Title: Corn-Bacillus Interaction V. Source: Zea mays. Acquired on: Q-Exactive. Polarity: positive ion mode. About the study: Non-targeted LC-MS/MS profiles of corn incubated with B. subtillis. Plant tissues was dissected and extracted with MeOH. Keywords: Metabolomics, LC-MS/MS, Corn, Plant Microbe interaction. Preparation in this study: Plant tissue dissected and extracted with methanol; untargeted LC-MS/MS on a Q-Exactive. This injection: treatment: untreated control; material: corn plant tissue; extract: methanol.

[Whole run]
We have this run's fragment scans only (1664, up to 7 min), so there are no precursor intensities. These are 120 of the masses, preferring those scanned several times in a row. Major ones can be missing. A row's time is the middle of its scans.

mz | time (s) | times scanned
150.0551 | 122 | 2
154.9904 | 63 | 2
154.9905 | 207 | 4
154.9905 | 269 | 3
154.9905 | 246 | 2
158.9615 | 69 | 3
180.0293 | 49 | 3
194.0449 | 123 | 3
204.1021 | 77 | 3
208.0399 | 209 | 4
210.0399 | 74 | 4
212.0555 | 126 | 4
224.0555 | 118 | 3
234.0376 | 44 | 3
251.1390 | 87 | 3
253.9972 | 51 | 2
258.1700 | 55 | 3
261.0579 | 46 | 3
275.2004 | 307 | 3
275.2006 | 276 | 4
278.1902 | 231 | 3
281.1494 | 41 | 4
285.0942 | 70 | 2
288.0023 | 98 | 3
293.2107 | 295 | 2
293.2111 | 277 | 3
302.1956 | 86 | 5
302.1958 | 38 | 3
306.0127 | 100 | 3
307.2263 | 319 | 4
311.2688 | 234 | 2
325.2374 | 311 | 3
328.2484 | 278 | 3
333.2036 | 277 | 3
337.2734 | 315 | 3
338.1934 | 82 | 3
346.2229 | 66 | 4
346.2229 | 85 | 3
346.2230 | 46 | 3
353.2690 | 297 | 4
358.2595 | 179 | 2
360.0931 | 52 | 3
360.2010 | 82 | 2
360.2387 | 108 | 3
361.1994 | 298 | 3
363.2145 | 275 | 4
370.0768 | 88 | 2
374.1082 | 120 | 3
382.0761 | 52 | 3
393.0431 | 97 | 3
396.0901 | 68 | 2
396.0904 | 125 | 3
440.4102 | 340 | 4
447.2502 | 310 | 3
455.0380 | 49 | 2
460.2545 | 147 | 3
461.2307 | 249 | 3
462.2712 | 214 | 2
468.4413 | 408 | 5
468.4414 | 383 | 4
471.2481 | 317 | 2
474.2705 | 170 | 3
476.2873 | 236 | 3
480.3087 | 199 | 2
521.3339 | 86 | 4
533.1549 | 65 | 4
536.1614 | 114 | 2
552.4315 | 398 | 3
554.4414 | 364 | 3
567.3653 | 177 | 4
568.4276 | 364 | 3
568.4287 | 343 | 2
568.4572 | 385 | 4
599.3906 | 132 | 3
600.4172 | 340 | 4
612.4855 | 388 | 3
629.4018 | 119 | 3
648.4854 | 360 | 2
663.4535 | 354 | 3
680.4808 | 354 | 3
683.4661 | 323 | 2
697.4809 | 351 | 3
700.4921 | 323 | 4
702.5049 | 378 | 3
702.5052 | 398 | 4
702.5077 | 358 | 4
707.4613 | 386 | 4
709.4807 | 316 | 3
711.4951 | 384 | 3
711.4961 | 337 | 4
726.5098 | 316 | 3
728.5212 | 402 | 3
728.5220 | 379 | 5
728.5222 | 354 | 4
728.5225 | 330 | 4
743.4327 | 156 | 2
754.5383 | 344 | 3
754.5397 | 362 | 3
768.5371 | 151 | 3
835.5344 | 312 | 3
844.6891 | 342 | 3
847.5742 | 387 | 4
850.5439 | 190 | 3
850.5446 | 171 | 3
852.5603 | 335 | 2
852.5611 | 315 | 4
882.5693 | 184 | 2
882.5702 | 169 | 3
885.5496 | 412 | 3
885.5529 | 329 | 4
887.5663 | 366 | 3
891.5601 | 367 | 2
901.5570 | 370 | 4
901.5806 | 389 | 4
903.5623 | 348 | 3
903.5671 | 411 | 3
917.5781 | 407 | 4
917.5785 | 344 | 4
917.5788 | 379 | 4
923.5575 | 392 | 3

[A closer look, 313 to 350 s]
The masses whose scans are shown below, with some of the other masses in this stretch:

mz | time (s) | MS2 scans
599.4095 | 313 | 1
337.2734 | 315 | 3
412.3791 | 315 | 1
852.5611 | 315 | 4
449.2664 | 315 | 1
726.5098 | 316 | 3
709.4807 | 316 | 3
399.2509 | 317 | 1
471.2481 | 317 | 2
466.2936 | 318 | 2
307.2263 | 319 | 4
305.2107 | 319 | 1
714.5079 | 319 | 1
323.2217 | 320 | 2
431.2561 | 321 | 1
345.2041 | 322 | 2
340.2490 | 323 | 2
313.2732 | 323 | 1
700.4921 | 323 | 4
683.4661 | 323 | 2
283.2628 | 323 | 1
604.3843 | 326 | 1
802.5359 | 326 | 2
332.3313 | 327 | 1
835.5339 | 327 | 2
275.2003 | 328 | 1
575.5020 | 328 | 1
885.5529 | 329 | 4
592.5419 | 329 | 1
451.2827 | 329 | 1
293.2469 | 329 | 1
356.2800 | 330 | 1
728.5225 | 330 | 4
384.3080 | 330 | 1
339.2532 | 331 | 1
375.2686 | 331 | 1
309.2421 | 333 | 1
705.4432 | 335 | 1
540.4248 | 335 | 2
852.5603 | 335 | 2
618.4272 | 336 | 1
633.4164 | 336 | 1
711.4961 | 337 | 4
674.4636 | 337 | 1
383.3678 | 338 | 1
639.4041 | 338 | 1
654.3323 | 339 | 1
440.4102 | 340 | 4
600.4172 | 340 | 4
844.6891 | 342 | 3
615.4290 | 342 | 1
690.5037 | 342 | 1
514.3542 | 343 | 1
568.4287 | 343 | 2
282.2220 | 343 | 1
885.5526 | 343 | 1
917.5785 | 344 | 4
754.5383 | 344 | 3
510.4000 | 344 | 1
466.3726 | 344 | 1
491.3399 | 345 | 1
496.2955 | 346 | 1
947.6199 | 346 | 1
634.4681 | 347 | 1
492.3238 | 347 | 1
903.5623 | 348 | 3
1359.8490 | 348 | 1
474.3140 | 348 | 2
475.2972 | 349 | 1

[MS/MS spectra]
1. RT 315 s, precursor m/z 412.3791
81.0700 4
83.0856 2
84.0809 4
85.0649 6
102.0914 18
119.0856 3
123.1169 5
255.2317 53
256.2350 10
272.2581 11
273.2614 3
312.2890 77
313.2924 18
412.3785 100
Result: Likely formula C25H49NO3 ([M+H]+, ion C25H50NO3+).
Ranked candidates for C25H49NO3 [M+H]+: CCCCCCCCCCCCCC(=O)OCCN1C(C)(C)CC(O)CC1(C)C (in silico) 18%; not listed 82%
Peak formulas, by exact mass: 81.0700 C6H9+; 84.0809 C5H10N+; 85.0649 C5H9O+; 102.0914 C5H12NO+; 255.2317 C16H31O2+; 272.2581 C16H34NO2+; 312.2890 C19H38NO2+; 412.3785 C25H50NO3+ (precursor)

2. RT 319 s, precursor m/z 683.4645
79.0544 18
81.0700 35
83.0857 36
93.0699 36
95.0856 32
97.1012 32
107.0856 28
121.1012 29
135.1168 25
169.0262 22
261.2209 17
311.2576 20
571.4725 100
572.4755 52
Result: Likely formula C38H67O8P ([M+H]+, ion C38H68O8P+).
Peak formulas, by exact mass: 79.0544 C6H7+; 81.0700 C6H9+; 83.0857 C6H11+; 93.0699 C7H9+; 95.0856 C7H11+; 97.1012 C7H13+; 107.0856 C8H11+; 121.1012 C9H13+; 135.1168 C10H15+; 169.0262 C4H10O5P+; 261.2209 C18H29O+; 311.2576 C19H35O3+; 571.4725 C37H63O4+

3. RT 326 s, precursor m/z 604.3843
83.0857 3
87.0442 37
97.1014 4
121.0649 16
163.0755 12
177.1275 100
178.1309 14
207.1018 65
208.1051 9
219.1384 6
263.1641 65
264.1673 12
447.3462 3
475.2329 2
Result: [M+NH4]+ of C34H50O8, probably Cc1cc(CCC(=O)OCCOCCOCCOC(=O)CCc2cc(C)c(O)c(C(C)(C)C)c2)cc(C(C)(C)C)c1O.
Ranked candidates for C34H50O8 [M+NH4]+: Cc1cc(CCC(=O)OCCOCCOCCOC(=O)CCc2cc(C)c(O)c(C(C)(C)C)c2)cc(C(C)(C)C)c1O 85%; not listed 15%
Peak formulas, by exact mass: 87.0442 C4H7O2+; 121.0649 C8H9O+; 163.0755 C10H11O2+; 177.1275 C12H17O+; 207.1018 C12H15O3+; 219.1384 C14H19O2+; 263.1641 C16H23O3+

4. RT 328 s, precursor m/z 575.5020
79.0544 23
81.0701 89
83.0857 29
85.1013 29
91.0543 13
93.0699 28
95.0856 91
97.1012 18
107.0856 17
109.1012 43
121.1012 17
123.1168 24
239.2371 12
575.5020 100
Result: Tentative composition C37H67O4+. The call may need more than this one scan.
Peak formulas, by exact mass: 79.0544 C6H7+; 81.0701 C6H9+; 83.0857 C6H11+; 85.1013 C6H13+; 91.0543 C7H7+; 93.0699 C7H9+; 95.0856 C7H11+; 97.1012 C7H13+; 107.0856 C8H11+; 109.1012 C8H13+; 121.1012 C9H13+; 239.2371 C16H31O+; 575.5020 C37H67O4+ (precursor)

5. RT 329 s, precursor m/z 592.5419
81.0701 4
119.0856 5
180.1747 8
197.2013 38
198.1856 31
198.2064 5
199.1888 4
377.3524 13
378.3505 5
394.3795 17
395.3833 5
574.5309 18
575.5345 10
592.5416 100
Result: [M+H]+ of C36H69N3O3; best candidate, uncertain: 1,14,27-triazacyclononatriacontane-2,15,28-trione, O=C1CCCCCCCCCCCNC(=O)CCCCCCCCCCCNC(=O)CCCCCCCCCCCN1.
Ranked candidates for C36H69N3O3 [M+H]+: 1,14,27-triazacyclononatriacontane-2,15,28-trione, O=C1CCCCCCCCCCCNC(=O)CCCCCCCCCCCNC(=O)CCCCCCCCCCCN1 51%; not listed 49%
Peak formulas, by exact mass: 81.0701 C6H9+; 119.0856 C9H11+; 180.1747 C12H22N+; 197.2013 C12H25N2+; 198.1856 C12H24NO+; 377.3524 C24H45N2O+; 394.3795 C24H48N3O+; 574.5309 C36H68N3O2+ (H2O lost); 592.5416 C36H70N3O3+ (precursor)

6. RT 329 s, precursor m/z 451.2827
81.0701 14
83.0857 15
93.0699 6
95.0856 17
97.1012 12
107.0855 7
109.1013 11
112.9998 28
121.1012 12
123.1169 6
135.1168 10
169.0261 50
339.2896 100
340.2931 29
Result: [M+H]+ of C22H43O7P; a weak lead is CCCCCCCCC=CCCCCCCCC(=O)OCC(O)COP(=O)(O)OC or something close to it.
Peak formulas, by exact mass: 81.0701 C6H9+; 83.0857 C6H11+; 93.0699 C7H9+; 95.0856 C7H11+; 97.1012 C7H13+; 107.0855 C8H11+; 109.1013 C8H13+; 112.9998 CH6O4P+; 121.1012 C9H13+; 135.1168 C10H15+; 169.0261 C4H10O5P+; 339.2896 C21H39O3+

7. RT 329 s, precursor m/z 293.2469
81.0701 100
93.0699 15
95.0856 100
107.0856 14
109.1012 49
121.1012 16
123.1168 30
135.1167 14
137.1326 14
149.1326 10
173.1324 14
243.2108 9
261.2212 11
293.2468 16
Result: Tentatively the lipid FA 18:3 methyl ester (C19H32O2, [M+H]+).
Peak formulas, by exact mass: 81.0701 C6H9+; 93.0699 C7H9+; 95.0856 C7H11+; 107.0856 C8H11+; 109.1012 C8H13+; 121.1012 C9H13+; 135.1167 C10H15+; 137.1326 C10H17+; 149.1326 C11H17+; 243.2108 C18H27+; 261.2212 C18H29O+ (CH4O lost); 293.2468 C19H33O2+ (precursor)

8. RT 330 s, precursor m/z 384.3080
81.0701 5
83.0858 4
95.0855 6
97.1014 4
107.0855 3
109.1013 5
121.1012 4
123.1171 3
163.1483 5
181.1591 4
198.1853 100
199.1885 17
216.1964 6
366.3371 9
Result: Small ions: 163.1483 C12H19+, 109.1013 C8H13+, 95.0855 C7H11+, 81.0701 C6H9+.

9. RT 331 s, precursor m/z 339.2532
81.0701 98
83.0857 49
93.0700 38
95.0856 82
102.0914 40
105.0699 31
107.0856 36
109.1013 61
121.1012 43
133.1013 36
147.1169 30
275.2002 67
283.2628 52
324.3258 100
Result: Likely formula C20H34O4 ([M+H]+, ion C20H35O4+).
Ranked candidates for C20H34O4 [M+H]+: dimethyl octadeca-6,9-dienedioate, COC(=O)CCCCC=CCC=CCCCCCCCC(=O)OC 10%; not listed 90%
Peak formulas, by exact mass: 81.0701 C6H9+; 83.0857 C6H11+; 93.0700 C7H9+; 95.0856 C7H11+; 105.0699 C8H9+; 107.0856 C8H11+; 109.1013 C8H13+; 121.1012 C9H13+; 133.1013 C10H13+; 147.1169 C11H15+; 275.2002 C18H27O2+; 283.2628 C18H35O2+ (C2O2 lost)

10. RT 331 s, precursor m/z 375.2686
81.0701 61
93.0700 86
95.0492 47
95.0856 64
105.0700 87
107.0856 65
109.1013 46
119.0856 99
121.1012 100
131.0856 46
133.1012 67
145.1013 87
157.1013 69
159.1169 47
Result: Tentative composition C27H35O+.
Ranked candidates: 3-hydroxy-10'-apo-alpha-carotenal, CC(C=CC=O)=CC=CC=C(C)C=CC=C(C)C=CC1C(C)=CC(O)CC1(C)C as [M+H-H2O]+ 13%; CC(C=CC=O)=CC=CC=C(C)C=CC=C(C)C=CC1C(C)=CC=CC1(C)C as [M+H]+ (in silico) 9%; not listed 78%
Peak formulas, by exact mass: 81.0701 C6H9+; 93.0700 C7H9+; 95.0492 C6H7O+; 95.0856 C7H11+; 105.0700 C8H9+; 107.0856 C8H11+; 109.1013 C8H13+; 119.0856 C9H11+; 121.1012 C9H13+; 131.0856 C10H11+; 133.1012 C10H13+; 145.1013 C11H13+; 157.1013 C12H13+; 159.1169 C12H15+

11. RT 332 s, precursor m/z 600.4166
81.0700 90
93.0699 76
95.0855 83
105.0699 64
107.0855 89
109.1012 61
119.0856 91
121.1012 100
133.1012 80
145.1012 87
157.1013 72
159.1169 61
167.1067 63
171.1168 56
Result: Small ions: 171.1168 C13H15+, 159.1169 C12H15+, 157.1013 C12H13+, 145.1012 C11H13+, 133.1012 C10H13+, 121.1012 C9H13+, 119.0856 C9H11+, 109.1012 C8H13+, 107.0855 C8H11+, 105.0699 C8H9+, 95.0855 C7H11+, 93.0699 C7H9+, 81.0700 C6H9+.

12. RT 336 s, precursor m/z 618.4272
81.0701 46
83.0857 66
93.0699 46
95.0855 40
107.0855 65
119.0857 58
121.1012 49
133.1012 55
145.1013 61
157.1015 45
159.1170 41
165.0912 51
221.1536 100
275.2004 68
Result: Small ions: 159.1170 C12H15+, 157.1015 C12H13+, 145.1013 C11H13+, 133.1012 C10H13+, 121.1012 C9H13+, 119.0857 C9H11+, 107.0855 C8H11+, 95.0855 C7H11+, 93.0699 C7H9+, 83.0857 C6H11+, 81.0701 C6H9+. Candidate ion formulas, none certain: C36H61NO5P+, score 0.13.

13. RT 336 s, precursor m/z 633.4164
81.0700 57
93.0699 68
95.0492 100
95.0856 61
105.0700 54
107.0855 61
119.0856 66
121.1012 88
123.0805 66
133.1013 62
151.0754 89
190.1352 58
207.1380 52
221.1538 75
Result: Likely formula C31H62O11 ([M+Na]+, ion C31H62NaO11+). This ion alone may not settle the call.
Peak formulas, by exact mass: 81.0700 C6H9+; 93.0699 C7H9+; 95.0492 C6H7O+; 95.0856 C7H11+; 105.0700 C8H9+; 107.0855 C8H11+; 119.0856 C9H11+; 121.1012 C9H13+; 123.0805 C8H11O+; 133.1013 C10H13+; 151.0754 C9H11O2+; 190.1352 C13H18O+•; 207.1380 C13H19O2+; 221.1538 C14H21O2+

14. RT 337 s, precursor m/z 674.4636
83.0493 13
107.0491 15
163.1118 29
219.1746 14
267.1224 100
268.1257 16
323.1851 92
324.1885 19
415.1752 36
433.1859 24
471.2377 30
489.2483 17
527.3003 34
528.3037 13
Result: [M+NH4]+ of C39H60O8, probably CC(C)(C)c1cc(CCC(=O)OCC(CO)(CO)COC(=O)CCc2cc(C(C)(C)C)c(O)c(C(C)(C)C)c2)cc(C(C)(C)C)c1O.
Ranked candidates for C39H60O8 [M+NH4]+: CC(C)(C)c1cc(CCC(=O)OCC(CO)(CO)COC(=O)CCc2cc(C(C)(C)C)c(O)c(C(C)(C)C)c2)cc(C(C)(C)C)c1O 76%; not listed 24%
Peak formulas, by exact mass: 83.0493 C5H7O+; 107.0491 C7H7O+ hydroxybenzyl; 163.1118 C11H15O+; 219.1746 C15H23O+; 267.1224 C14H19O5+; 323.1851 C18H27O5+; 433.1859 C23H29O8+; 489.2483 C27H37O8+

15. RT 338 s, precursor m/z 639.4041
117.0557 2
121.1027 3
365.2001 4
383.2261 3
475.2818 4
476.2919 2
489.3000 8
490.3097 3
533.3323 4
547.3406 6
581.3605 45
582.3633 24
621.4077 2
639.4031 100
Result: Tentative composition C40H56NaO5+. This scan alone may not settle the call.
Peak formulas, by exact mass: 117.0557 C5H9O3+; 639.4031 C40H56NaO5+ (precursor)

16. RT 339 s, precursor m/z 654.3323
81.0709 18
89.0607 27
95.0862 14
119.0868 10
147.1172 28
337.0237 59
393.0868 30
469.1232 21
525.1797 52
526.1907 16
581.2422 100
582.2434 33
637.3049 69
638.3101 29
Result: Tentative composition C33H54NO8P2+. The call may need more than this one scan.
Ranked candidates for C33H50O8P2 [M+NH4]+: CC(C)(C)c1ccc(OP2(=O)OCC3(CO2)COP(=O)(Oc2ccc(C(C)(C)C)cc2C(C)(C)C)OC3)c(C(C)(C)C)c1 30%; not listed 70%
Peak formulas, by exact mass: 81.0709 C6H9+; 95.0862 C7H11+; 147.1172 C11H15+; 337.0237 C11H15O8P2+; 393.0868 C15H23O8P2+; 525.1797 C25H35O8P2+; 526.1907 C25H36O8P2+•; 581.2422 C29H43O8P2+ (C4H11N lost); 637.3049 C33H51O8P2+ (NH3 lost)

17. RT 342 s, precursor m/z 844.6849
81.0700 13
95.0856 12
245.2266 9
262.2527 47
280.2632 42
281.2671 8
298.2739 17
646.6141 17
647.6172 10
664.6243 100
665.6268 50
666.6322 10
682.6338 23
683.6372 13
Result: Tentatively the lipid HexCer 42:1;O4 (C48H93NO10, [M+H]+).
Peak formulas, by exact mass: 81.0700 C6H9+; 95.0856 C7H11+; 245.2266 C18H29+; 262.2527 C18H32N+; 280.2632 C18H34NO+; 298.2739 C18H36NO2+; 646.6141 C42H80NO3+; 664.6243 C42H82NO4+; 682.6338 C42H84NO5+; 683.6372 C46H83O3+

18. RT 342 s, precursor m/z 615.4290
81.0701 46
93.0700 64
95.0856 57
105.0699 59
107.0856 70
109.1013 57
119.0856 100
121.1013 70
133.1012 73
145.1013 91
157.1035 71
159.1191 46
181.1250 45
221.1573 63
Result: Small ions: 145.1013 C11H13+, 133.1012 C10H13+, 121.1013 C9H13+, 119.0856 C9H11+, 109.1013 C8H13+, 107.0856 C8H11+, 105.0699 C8H9+, 95.0856 C7H11+, 93.0700 C7H9+, 81.0701 C6H9+.

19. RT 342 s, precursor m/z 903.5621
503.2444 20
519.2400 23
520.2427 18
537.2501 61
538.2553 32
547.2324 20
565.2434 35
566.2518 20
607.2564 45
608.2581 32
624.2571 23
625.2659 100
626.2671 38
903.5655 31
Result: Tentative composition C55H75N4O7+.
Ranked candidates for C55H74N4O7 [M+H]+: C=Cc1c(C)c2cc3nc(c4c5nc(cc6[nH]c(cc1[nH]2)c(C)c6CC)C(C)=C5C(=O)OC4(O)C(=O)OC)C(CCC(=O)OCC=C(C)CCCC(C)CCCC(C)CCCC(C)C)C3C 14%; not listed 86%
Peak formulas, by exact mass: 520.2427 C29H34N3O6+; 537.2501 C32H33N4O4+; 538.2553 C29H36N3O7+; 547.2324 C33H31N4O4+; 565.2434 C33H33N4O5+; 566.2518 C35H36NO6+; 607.2564 C35H35N4O6+; 624.2571 C35H36N4O7+•; 625.2659 C35H37N4O7+; 903.5655 C55H75N4O7+ (precursor)

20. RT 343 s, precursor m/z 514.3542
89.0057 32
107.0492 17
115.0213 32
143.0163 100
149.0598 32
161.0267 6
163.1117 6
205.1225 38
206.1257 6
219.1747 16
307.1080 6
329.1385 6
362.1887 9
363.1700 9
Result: The ion is C31H48NO5+. This scan alone may not settle the call. Much of the strong signal is not assigned to this ion.

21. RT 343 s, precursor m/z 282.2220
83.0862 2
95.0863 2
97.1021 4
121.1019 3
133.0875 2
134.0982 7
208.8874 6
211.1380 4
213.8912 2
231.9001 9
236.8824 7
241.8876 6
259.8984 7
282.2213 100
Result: Small ions: 121.1019 C9H13+, 97.1021 C7H13+, 95.0863 C7H11+, 83.0862 C6H11+.

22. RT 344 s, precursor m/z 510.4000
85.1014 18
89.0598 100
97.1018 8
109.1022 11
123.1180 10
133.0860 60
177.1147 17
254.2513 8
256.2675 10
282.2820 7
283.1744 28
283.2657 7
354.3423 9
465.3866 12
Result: Likely formula C26H52O8 ([M+NH4]+, ion C26H56NO8+).
Ranked candidates for C26H52O8 [M+NH4]+: CCCCCCCCCCCCCC(=O)OCCOCCOCCOCCOCCOCCO 28%; not listed 72%
Peak formulas, by exact mass: 85.1014 C6H13+; 89.0598 C4H9O2+; 97.1018 C7H13+; 109.1022 C8H13+; 133.0860 C6H13O3+; 177.1147 C11H15NO+•; 283.1744 C12H27O7+

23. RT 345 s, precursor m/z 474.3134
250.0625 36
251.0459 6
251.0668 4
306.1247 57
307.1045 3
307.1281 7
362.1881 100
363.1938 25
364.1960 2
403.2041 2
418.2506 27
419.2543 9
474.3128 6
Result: Tentative composition C28H45NO3P+. Likely class: Benzene and substituted derivatives.
Ranked candidates for C28H44NO3P [M+H]+: CC(C)(C)c1ccc(OP(N)(=O)Oc2ccc(C(C)(C)C)cc2C(C)(C)C)c(C(C)(C)C)c1 (in silico) 18%; not listed 82%
Peak formulas, by exact mass: 250.0625 C12H13NO3P+; 306.1247 C16H21NO3P+; 362.1881 C20H29NO3P+; 418.2506 C24H37NO3P+ (C4H8 lost); 474.3128 C28H45NO3P+ (precursor)

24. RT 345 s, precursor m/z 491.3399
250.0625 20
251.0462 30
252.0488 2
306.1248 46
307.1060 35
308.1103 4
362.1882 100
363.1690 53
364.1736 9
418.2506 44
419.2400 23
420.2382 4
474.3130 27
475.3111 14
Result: Tentative composition C28H48N2O3P+. This ion alone may not settle the call.
Peak formulas, by exact mass: 250.0625 C12H13NO3P+; 306.1248 C16H21NO3P+; 362.1882 C20H29NO3P+; 418.2506 C24H37NO3P+ (C4H11N lost); 474.3130 C28H45NO3P+ (NH3 lost); 475.3111 C27H44N2O3P+ (CH4 lost)

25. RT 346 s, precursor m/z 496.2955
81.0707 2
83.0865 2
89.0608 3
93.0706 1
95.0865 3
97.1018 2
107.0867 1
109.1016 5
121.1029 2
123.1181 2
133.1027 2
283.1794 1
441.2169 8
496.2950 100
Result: Tentative composition C28H44NNaO3P+. This ion alone may not settle the call.

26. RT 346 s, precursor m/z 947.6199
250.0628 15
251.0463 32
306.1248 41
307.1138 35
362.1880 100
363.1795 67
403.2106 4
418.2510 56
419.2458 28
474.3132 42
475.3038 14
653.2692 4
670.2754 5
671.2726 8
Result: Tentative composition C56H89N2O6P2+. This ion alone may not settle the call.
Peak formulas, by exact mass: 250.0628 C12H13NO3P+

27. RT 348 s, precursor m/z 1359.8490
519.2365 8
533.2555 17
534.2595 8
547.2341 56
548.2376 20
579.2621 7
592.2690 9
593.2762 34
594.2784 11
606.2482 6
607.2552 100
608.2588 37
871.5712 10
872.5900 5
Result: The ion is C80H120NaO16+. This ion alone may not settle the call. Much of the strong signal is not assigned to this ion.

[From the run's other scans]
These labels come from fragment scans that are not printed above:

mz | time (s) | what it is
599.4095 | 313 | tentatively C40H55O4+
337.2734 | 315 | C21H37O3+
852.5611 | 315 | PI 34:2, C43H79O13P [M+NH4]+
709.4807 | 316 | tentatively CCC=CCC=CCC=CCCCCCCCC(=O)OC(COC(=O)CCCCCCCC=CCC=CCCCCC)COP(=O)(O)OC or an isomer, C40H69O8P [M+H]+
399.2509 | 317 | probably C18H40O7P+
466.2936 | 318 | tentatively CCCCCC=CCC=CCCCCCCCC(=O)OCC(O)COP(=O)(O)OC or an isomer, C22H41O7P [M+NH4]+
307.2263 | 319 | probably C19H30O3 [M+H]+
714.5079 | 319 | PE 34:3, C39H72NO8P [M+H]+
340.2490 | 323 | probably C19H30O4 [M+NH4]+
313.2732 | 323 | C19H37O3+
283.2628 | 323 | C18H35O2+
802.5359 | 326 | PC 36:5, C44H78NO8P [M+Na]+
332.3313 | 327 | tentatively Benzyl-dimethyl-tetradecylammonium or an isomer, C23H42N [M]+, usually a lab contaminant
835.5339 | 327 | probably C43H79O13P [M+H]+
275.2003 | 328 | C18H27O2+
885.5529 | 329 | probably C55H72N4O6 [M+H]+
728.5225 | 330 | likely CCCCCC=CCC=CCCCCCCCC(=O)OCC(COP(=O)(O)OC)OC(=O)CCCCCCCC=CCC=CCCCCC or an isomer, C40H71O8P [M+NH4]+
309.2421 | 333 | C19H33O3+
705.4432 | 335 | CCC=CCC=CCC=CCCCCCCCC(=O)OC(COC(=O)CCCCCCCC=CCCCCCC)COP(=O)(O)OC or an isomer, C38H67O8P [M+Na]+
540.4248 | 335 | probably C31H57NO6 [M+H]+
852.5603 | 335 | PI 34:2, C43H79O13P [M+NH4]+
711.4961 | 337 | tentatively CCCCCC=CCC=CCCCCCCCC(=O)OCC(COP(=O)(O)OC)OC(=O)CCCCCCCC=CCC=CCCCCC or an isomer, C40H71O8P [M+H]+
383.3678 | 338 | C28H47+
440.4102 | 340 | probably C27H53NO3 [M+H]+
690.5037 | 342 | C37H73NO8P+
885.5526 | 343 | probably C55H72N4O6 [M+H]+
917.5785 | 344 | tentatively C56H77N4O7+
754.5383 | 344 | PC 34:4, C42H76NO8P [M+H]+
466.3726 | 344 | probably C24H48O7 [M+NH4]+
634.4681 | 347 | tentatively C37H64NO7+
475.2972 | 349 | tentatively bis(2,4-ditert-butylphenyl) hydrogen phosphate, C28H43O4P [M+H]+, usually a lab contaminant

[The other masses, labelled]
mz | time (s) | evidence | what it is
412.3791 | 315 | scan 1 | probably C25H49NO3 [M+H]+
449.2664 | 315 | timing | probably [M+H]+ of the molecule that gives 466.2936 (tentatively CCCCCC=CCC=CCCCCCCCC(=O)OCC(O)COP(=O)(O)OC or an isomer)
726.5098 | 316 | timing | probably [M+NH4]+ of the molecule that gives 709.4807 (C40H69O8P)
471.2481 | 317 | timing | probably [M+Na]+ of the molecule that gives 466.2936 (tentatively CCCCCC=CCC=CCCCCCCCC(=O)OCC(O)COP(=O)(O)OC or an isomer)
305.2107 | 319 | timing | probably [M+H-H2O]+ of the molecule that gives 340.2490 (C19H30O4)
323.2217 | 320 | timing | probably [M+H]+ of the molecule that gives 340.2490 (C19H30O4)
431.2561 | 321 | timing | probably [M+H-H2O]+ of the molecule that gives 466.2936 (tentatively CCCCCC=CCC=CCCCCCCCC(=O)OCC(O)COP(=O)(O)OC or an isomer)
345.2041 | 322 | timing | probably [M+Na]+ of the molecule that gives 340.2490 (C19H30O4)
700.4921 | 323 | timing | probably [M+NH4]+ of the molecule that gives 683.4661 (C38H67O8P)
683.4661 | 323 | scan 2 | probably C38H67O8P [M+H]+
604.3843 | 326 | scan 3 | likely Cc1cc(CCC(=O)OCCOCCOCCOC(=O)CCc2cc(C)c(O)c(C(C)(C)C)c2)cc(C(C)(C)C)c1O, C34H50O8 [M+NH4]+, usually a lab contaminant
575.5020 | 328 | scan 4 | tentatively C37H67O4+
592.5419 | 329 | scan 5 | tentatively 1,14,27-triazacyclononatriacontane-2,15,28-trione, C36H69N3O3 [M+H]+, usually a lab contaminant
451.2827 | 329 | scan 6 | tentatively CCCCCCCCC=CCCCCCCCC(=O)OCC(O)COP(=O)(O)OC or an isomer, C22H43O7P [M+H]+
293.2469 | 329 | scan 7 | tentatively FA 18:3 methyl ester, C19H32O2 [M+H]+
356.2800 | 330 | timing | probably [M+NH4]+ of the molecule that gives 339.2532 (C20H34O4)
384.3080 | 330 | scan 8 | no label
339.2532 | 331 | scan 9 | probably C20H34O4 [M+H]+
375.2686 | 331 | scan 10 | tentatively C27H35O+
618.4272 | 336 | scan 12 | no label
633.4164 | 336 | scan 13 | probably C31H62O11 [M+Na]+
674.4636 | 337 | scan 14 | likely CC(C)(C)c1cc(CCC(=O)OCC(CO)(CO)COC(=O)CCc2cc(C(C)(C)C)c(O)c(C(C)(C)C)c2)cc(C(C)(C)C)c1O, C39H60O8 [M+NH4]+, usually a lab contaminant
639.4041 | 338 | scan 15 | tentatively C40H56NaO5+
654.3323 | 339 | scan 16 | tentatively C33H54NO8P2+
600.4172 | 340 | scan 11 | no label
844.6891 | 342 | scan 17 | tentatively HexCer 42:1;O4, C48H93NO10 [M+H]+
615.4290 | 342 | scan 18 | no label
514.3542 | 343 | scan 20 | probably C31H48NO5+ (the spectrum may be mixed)
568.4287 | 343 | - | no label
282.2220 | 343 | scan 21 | no label
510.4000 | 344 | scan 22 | probably C26H52O8 [M+NH4]+
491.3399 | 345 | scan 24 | tentatively C28H48N2O3P+
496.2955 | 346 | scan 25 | tentatively C28H44NNaO3P+
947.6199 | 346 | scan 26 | tentatively C56H89N2O6P2+
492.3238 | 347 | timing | probably [M+NH4]+ of the molecule that gives 475.2972 (C28H43O4P), usually a lab contaminant
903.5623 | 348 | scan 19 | tentatively C55H75N4O7+
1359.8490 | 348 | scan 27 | probably C80H120NaO16+ (the spectrum may be mixed)
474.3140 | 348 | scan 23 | tentatively C28H45NO3P+

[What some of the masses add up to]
- At 316 s, 2 masses probably come from one molecule, tentatively CCC=CCC=CCC=CCCCCCCCC(=O)OC(COC(=O)CCCCCCCC=CCC=CCCCCC)COP(=O)(O)OC or an isomer (C40H69O8P): 709.4807 [M+H]+ and 726.5098 [M+NH4]+.
- At 318 s, 4 masses probably come from one molecule, tentatively CCCCCC=CCC=CCCCCCCCC(=O)OCC(O)COP(=O)(O)OC or an isomer (C22H41O7P): 466.2936 [M+NH4]+, 449.2664 [M+H]+, 471.2481 [M+Na]+ and 431.2561 [M+H-H2O]+.
- At 323 s, 4 masses probably come from one molecule, C19H30O4: 340.2490 [M+NH4]+, 323.2217 [M+H]+, 345.2041 [M+Na]+ and 305.2107 [M+H-H2O]+.
- At 323 s, 2 masses probably come from one molecule, C38H67O8P: 683.4661 [M+H]+ and 700.4921 [M+NH4]+.
- At 331 s, 2 masses probably come from one molecule, C20H34O4: 339.2532 [M+H]+ and 356.2800 [M+NH4]+.
- At 349 s, 2 masses probably come from one molecule, tentatively bis(2,4-ditert-butylphenyl) hydrogen phosphate (C28H43O4P), usually a lab contaminant: 475.2972 [M+H]+ and 492.3238 [M+NH4]+.